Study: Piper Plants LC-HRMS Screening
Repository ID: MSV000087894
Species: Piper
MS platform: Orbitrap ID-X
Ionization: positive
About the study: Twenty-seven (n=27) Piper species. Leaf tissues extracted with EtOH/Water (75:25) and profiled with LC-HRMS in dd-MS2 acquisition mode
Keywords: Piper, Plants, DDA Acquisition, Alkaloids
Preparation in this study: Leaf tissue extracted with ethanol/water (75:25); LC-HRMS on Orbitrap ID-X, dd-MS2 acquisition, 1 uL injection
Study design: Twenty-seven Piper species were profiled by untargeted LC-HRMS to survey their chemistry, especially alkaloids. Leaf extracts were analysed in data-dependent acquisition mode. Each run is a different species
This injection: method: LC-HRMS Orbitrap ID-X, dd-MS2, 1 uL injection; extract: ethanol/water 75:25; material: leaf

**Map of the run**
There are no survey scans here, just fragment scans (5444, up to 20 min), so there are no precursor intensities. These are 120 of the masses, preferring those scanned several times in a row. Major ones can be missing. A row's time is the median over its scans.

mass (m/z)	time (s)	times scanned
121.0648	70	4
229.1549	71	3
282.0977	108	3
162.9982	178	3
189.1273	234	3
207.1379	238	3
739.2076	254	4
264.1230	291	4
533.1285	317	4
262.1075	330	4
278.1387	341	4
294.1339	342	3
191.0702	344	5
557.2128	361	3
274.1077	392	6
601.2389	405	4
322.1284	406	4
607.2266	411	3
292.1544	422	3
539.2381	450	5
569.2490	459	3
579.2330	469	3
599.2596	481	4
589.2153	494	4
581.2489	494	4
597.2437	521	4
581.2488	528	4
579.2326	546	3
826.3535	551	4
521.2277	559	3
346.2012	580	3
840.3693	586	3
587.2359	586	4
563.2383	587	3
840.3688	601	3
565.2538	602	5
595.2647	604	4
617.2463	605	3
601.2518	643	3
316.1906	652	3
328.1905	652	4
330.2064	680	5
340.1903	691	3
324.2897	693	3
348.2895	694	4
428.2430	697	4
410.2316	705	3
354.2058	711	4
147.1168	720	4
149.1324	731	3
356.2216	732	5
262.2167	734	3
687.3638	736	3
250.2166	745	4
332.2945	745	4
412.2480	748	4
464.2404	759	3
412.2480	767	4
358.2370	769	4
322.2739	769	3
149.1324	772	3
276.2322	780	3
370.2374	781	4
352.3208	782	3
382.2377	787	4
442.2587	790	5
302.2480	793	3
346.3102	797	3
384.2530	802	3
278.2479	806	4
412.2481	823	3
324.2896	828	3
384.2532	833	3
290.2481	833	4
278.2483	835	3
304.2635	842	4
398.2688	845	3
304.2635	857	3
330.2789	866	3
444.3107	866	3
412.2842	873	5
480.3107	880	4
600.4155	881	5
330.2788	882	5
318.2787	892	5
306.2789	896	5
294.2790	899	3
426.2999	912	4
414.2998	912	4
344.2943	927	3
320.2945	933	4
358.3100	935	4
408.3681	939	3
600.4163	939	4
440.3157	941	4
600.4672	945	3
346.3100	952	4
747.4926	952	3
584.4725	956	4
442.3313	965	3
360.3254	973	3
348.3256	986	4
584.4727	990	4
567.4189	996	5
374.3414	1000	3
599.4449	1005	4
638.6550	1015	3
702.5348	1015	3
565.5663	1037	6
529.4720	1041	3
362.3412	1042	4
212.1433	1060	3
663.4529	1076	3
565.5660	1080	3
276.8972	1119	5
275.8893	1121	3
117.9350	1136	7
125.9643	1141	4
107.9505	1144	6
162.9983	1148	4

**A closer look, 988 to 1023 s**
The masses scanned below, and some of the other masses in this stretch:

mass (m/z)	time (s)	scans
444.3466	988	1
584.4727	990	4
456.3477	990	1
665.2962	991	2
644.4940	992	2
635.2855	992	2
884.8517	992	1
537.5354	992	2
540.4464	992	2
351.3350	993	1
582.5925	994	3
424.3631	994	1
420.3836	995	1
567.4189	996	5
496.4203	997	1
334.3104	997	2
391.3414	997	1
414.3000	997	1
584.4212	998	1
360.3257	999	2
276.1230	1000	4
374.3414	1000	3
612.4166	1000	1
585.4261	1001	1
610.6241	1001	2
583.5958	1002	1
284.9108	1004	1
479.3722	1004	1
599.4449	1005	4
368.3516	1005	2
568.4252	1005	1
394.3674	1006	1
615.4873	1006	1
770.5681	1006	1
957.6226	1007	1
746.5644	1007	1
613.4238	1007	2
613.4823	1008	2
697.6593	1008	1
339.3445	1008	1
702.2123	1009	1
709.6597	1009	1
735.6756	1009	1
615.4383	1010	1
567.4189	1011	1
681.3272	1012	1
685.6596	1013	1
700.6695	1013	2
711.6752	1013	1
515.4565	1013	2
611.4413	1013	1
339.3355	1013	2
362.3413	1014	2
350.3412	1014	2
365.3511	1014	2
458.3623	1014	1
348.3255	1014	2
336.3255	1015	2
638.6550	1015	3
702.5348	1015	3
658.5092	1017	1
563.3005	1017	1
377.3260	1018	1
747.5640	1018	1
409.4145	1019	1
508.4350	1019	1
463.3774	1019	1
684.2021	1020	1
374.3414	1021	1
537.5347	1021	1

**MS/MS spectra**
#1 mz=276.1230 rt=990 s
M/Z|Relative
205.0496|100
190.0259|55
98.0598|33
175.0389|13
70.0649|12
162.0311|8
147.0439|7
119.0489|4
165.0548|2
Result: Likely formula C15H17NO4 ([M+H]+, ion C15H18NO4+). (p = 0.99).
Chance of each structure for C15H17NO4 [M+H]+:
- COc1cc2c(cc1C=CC(=O)N1CCCC1)OCO2 (49%)
- COc1cc(C=CC(=O)N2CCCC2)cc2c1OCO2 (5%)
- other (46%)

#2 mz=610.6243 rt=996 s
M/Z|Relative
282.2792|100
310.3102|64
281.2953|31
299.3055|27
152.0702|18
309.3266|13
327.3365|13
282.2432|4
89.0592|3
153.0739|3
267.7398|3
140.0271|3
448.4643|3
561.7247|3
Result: Tentative composition C38H80N3O2+. This ion alone may not settle the call. (p = 0.77)

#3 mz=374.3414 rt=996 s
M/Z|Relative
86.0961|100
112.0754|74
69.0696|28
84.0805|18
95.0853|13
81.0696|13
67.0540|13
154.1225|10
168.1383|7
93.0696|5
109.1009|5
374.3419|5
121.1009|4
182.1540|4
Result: Likely formula C25H43NO ([M+H]+, ion C25H44NO+). (p = 0.96) Likely class: Piperidines.

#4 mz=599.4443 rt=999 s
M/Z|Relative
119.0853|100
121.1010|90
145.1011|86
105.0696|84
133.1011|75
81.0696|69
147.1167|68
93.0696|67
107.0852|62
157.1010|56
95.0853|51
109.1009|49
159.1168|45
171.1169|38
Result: Small ions: 145.1011 C11H13+, 133.1011 C10H13+, 121.1010 C9H13+, 119.0853 C9H11+, 105.0696 C8H9+. Formula candidates: C41H59O3+ 0.32; C34H64O6P+ 0.26.

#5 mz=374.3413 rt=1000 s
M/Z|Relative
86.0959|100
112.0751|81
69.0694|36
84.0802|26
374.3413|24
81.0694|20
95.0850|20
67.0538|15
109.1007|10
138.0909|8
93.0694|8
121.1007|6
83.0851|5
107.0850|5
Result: Fragment formulas: 112.0751 C6H10NO+, 86.0959 C5H12N+, 69.0694 C5H9+. Likely formula C25H43NO ([M+H]+, ion C25H44NO+). (p = 0.95)

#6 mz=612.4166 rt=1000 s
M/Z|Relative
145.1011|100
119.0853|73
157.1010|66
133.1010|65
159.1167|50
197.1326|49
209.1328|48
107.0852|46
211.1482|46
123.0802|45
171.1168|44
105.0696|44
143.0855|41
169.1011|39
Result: Small ions: 159.1167 C12H15+, 157.1010 C12H13+, 145.1011 C11H13+, 133.1010 C10H13+, 119.0853 C9H11+.

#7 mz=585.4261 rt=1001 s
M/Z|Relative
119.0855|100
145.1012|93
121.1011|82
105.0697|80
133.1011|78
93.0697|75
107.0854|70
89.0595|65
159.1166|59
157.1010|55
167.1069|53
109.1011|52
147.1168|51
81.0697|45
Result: Small ions: 145.1012 C11H13+, 133.1011 C10H13+, 121.1011 C9H13+, 119.0855 C9H11+, 105.0697 C8H9+.

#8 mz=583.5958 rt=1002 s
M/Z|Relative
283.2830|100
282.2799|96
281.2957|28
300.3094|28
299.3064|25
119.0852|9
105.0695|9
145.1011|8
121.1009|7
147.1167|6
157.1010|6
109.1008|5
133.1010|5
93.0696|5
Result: Small ions: 147.1167 C11H15+, 145.1011 C11H13+, 121.1009 C9H13+, 119.0852 C9H11+, 105.0695 C8H9+.

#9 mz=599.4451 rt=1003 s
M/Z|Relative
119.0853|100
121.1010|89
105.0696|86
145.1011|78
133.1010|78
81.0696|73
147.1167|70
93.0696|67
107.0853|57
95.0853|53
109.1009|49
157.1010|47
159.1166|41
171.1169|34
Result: Small ions: 145.1011 C11H13+, 133.1010 C10H13+, 121.1010 C9H13+, 119.0853 C9H11+, 105.0696 C8H9+. Formula candidates: C41H59O3+ 0.80; C34H64O6P+ 0.10; C33H63N2O5S+ 0.09. The first would be C41H58O3 as [M+H]+.

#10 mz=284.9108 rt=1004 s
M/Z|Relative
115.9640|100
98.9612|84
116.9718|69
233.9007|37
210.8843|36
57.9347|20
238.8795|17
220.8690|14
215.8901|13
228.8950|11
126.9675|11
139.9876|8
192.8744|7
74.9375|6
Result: Reads as inorganic or metal-containing ion. (p = 0.80)

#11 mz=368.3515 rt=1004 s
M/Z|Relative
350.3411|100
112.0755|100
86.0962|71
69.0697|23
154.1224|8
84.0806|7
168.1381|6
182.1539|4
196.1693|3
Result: Peaks explained: 350.3411 C23H44NO+, 112.0755 C6H10NO+, 86.0962 C5H12N+. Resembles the [M+H]+ spectrum of 3-hydroxyoctadecanoyl amylamine (CCCCCCCCCCCCCCCC(O)CC(=O)NCCCCC, m/z 370.3680); the precursor differs by -H2. (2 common, 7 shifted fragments) So [M+H]+ of C23H45NO2. The scaffold is a hypothesis.

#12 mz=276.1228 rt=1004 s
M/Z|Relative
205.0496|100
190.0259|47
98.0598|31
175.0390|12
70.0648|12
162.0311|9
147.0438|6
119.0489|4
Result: Peaks explained: 205.0496 C11H9O4+, 175.0390 C10H7O3+, 98.0598 C5H8NO+. Likely formula C15H17NO4 ([M+H]+, ion C15H18NO4+). (p = 0.99).
Chance of each structure for C15H17NO4 [M+H]+:
- COc1cc2c(cc1C=CC(=O)N1CCCC1)OCO2 (49%)
- COc1cc(C=CC(=O)N2CCCC2)cc2c1OCO2 (5%)
- other (46%)

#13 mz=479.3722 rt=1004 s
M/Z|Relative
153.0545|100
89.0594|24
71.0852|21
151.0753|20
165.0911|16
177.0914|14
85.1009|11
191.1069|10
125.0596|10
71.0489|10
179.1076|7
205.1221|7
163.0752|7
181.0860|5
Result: Tentative composition C29H51O5+. The call may need more than this one scan. (p = 0.56).
Chance of each structure for C29H50O5 [M+H]+:
- Cc1c(C)c2c(c(C)c1O)CCC(C)(CCCC(C)CCCC(C)(O)CCC(O)C(C)(C)O)O2 (16%)
- Cc1c(C)c2c(c(C)c1O)CCC(C)(CCCC(CO)CCCC(CO)CCCC(C)CO)O2 (6%)
- CCC(O)C(O)CCC(C)(O)CCCC(C)CCCC1(C)CCc2c(C)c(O)c(C)c(C)c2O1 (3%)
- other (75%)

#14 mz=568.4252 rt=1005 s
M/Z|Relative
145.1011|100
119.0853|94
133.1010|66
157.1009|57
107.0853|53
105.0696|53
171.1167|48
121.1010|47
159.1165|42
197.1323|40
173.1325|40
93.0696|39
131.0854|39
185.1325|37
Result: Tentative composition C40H55O2+. The selected precursor is its M+1 isotope peak. (p = 0.79)

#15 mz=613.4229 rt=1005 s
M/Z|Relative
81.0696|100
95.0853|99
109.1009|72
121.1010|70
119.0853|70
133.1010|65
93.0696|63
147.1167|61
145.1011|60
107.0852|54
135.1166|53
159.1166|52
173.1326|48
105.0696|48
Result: Assigned ions: 109.1009 C8H13+, 95.0853 C7H11+, 81.0696 C6H9+. Tentative composition C41H57O4+. (p = 0.72)

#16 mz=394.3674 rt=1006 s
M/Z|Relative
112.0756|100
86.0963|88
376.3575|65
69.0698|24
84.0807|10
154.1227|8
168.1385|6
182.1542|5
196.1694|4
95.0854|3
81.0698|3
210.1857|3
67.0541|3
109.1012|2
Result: Assigned product ions: 376.3575 C25H46NO+, 112.0756 C6H10NO+, 86.0963 C5H12N+. Ion formula C25H48NO2+; adduct and structure open. (p = 0.99)

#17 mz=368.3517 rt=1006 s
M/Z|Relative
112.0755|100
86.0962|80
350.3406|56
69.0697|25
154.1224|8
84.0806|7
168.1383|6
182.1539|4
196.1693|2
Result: Fragment formulas: 350.3406 C23H44NO+, 154.1224 C9H16NO+, 112.0755 C6H10NO+, 86.0962 C5H12N+, 84.0806 C5H10N+, 69.0697 C5H9+. Likely formula C23H45NO2 ([M+H]+, ion C23H46NO2+). (p = 0.99). Likely class: Piperidines.
Chance of each structure for C23H45NO2 [M+H]+:
- CCCCCCC(O)CCCCCCCCCCC(=O)N1CCCCC1 (in silico) (12%)
- CCCCCCCCCCCCCCCC(O)CC(=O)N1CCCCC1 (in silico) (4%)
- other (84%)

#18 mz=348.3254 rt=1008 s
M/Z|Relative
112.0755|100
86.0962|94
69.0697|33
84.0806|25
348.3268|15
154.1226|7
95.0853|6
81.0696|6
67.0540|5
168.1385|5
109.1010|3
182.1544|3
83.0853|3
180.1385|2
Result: Ion formula C23H42NO+; adduct and structure open. (p = 1.00) Likely class: Piperidines.

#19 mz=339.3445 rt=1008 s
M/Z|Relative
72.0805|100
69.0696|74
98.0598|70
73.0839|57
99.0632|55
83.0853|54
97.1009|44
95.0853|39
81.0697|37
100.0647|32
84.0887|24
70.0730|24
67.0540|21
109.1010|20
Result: A weak lead: FA 22:1 amide, C22H43NO, [M+H]+. The selected precursor is its M+1 isotope peak. (p = 0.91)

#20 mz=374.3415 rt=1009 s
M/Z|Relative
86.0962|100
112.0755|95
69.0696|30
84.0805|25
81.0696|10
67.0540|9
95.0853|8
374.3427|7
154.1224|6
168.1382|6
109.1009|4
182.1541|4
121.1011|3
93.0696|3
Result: Ion formula C25H44NO+; adduct and structure open. (p = 1.00)

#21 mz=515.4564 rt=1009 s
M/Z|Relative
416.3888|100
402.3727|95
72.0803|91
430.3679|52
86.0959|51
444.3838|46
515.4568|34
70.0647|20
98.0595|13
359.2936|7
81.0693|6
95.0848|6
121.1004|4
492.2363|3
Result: Ion C33H59N2O2+; neutral C33H58N2O2, RDBE 6; structure open.

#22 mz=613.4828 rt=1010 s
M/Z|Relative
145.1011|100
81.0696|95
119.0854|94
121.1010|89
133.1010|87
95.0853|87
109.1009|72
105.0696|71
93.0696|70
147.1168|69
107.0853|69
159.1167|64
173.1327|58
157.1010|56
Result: Tentative composition C39H65O5+.

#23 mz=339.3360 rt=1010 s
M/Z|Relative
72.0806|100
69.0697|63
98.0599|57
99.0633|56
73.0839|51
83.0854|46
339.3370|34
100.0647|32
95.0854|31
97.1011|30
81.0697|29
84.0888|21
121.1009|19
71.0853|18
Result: Likely formula C21H42N2O ([M+H]+, ion C21H43N2O+). (p = 0.76)

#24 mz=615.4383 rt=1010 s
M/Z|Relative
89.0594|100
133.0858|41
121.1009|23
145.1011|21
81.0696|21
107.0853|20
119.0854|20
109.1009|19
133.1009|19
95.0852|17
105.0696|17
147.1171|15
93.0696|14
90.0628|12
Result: Small ions: 145.1011 C11H13+, 133.0858 C6H13O3+, 121.1009 C9H13+, 89.0594 C4H9O2+, 81.0696 C6H9+. Possible markers: 133.0858 (polyethylene glycol unit), 89.0594 (polyethylene glycol unit).

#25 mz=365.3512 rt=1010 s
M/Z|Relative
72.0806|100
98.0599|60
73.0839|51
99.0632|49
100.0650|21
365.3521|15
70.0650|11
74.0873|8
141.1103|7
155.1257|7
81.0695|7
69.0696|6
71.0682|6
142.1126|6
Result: A weak lead: FA 19:2 amide of putrescine, C23H44N2O, [M+H]+. (p = 0.57)

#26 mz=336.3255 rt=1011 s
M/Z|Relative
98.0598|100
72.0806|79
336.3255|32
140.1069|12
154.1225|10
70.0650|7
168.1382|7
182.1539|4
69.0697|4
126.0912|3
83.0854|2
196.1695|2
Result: Assigned product ions: 154.1225 C9H16NO+, 140.1069 C8H14NO+, 98.0598 C5H8NO+, 72.0806 C4H10N+. Ion formula C22H42NO+; adduct and structure open. (p = 1.00)

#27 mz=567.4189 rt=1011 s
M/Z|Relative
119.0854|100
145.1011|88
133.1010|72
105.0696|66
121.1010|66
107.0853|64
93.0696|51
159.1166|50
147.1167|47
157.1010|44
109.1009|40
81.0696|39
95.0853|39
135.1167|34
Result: Ion formula C40H55O2+; adduct and structure open. (p = 1.00)

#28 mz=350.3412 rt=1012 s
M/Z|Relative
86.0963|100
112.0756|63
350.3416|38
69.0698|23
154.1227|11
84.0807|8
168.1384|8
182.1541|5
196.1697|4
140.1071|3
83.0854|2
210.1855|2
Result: Assigned product ions: 112.0756 C6H10NO+, 86.0963 C5H12N+. Ion formula C23H44NO+; adduct and structure open. (p = 1.00)

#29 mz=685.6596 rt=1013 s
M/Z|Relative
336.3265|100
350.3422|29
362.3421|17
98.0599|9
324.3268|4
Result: Formula candidates: C45H85N2O2+ 0.72. The first would be C45H84N2O2 as [M+H]+. If C45H85N2O2+: fragments: 362.3421 C24H44NO+, 350.3422 C23H44NO+, 336.3265 C22H42NO+.

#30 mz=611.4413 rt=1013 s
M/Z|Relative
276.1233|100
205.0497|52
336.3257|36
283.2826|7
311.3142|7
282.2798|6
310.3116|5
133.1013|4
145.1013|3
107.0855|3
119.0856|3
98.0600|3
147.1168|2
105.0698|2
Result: Formula candidates: C37H59N2O5+ 0.47.

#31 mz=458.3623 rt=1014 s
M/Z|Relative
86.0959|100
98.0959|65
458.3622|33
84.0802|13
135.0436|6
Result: Ion formula C29H48NO3+; adduct and structure open. (p = 0.93).
Chance of each structure for C29H49NO4 [M+H-H2O]+:
- CC(CCC(=O)N1CCCCC1)C1CCC2C3C(O)CC4CC(O)CCC4(C)C3CC(O)C12C (12%)
- other (88%)

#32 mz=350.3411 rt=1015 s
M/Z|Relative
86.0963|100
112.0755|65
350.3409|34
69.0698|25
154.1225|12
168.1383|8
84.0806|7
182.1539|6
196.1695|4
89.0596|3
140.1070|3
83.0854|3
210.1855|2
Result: Ion formula C23H44NO+; adduct and structure open. (p = 1.00) Likely class: Piperidines.

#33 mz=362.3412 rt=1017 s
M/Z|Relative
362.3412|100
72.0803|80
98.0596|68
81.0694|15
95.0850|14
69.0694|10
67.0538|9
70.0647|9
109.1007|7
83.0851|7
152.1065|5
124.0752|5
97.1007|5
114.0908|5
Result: Ion formula C24H44NO+; adduct and structure open. (p = 0.97) Likely class: Pyrrolidines.

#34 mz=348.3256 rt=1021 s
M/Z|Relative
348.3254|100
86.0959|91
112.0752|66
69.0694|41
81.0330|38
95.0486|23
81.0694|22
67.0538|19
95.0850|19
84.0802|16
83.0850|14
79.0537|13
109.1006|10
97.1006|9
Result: Assigned ions: 112.0752 C6H10NO+, 86.0959 C5H12N+, 81.0330 C5H5O+, 69.0694 C5H9+. Ion formula C23H42NO+; adduct and structure open. (p = 1.00) Likely class: Piperidines.

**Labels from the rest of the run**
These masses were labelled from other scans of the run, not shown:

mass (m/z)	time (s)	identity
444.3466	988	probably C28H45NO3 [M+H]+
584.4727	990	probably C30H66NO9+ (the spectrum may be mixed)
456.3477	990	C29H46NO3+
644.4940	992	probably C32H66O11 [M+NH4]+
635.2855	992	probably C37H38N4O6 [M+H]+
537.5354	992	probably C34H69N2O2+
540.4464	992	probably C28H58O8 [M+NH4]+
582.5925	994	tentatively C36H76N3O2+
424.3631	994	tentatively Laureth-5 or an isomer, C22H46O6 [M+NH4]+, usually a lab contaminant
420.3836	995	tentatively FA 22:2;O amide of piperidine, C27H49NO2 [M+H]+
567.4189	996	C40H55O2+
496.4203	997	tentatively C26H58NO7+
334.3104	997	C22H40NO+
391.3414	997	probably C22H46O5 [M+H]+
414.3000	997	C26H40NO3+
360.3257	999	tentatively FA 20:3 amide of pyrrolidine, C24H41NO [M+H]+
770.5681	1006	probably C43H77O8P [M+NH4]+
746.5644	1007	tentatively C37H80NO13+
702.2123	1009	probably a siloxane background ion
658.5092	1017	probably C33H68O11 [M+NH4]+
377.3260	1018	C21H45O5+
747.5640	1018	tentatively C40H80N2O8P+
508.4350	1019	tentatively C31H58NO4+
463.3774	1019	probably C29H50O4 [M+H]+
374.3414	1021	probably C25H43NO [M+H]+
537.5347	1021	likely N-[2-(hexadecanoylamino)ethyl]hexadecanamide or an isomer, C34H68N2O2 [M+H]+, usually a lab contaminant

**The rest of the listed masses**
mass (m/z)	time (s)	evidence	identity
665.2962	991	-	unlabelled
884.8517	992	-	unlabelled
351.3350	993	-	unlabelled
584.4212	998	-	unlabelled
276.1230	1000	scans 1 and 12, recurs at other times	probably C15H17NO4 [M+H]+ (perhaps background, or a peak's tail)
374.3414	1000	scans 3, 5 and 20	probably C25H43NO [M+H]+
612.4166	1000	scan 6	unlabelled
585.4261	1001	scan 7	unlabelled
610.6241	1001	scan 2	tentatively C38H80N3O2+
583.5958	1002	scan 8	unlabelled
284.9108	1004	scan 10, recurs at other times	probably an inorganic or metal-containing ion (perhaps background, or a peak's tail)
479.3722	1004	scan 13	tentatively C29H51O5+
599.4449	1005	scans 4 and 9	unlabelled
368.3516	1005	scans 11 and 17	probably C23H45NO2 [M+H]+
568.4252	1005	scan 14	perhaps an isotope peak of C40H55O2+
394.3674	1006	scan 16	C25H48NO2+
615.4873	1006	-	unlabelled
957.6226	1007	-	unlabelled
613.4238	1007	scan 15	tentatively C41H57O4+
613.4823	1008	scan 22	tentatively C39H65O5+
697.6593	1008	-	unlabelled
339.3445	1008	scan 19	perhaps an isotope peak of C22H44NO+
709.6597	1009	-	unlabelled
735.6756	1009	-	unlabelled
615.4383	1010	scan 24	unlabelled
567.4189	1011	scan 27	C40H55O2+
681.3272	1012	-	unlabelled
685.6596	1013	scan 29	unlabelled
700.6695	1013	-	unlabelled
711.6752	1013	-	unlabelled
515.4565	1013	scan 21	C33H59N2O2+
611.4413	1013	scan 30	unlabelled
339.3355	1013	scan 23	probably C21H42N2O [M+H]+
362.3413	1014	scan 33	C24H44NO+
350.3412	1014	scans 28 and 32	C23H44NO+
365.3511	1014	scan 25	tentatively FA 19:2 amide of putrescine, C23H44N2O [M+H]+
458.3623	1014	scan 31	C29H48NO3+
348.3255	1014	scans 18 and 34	C23H42NO+
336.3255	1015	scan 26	C22H42NO+
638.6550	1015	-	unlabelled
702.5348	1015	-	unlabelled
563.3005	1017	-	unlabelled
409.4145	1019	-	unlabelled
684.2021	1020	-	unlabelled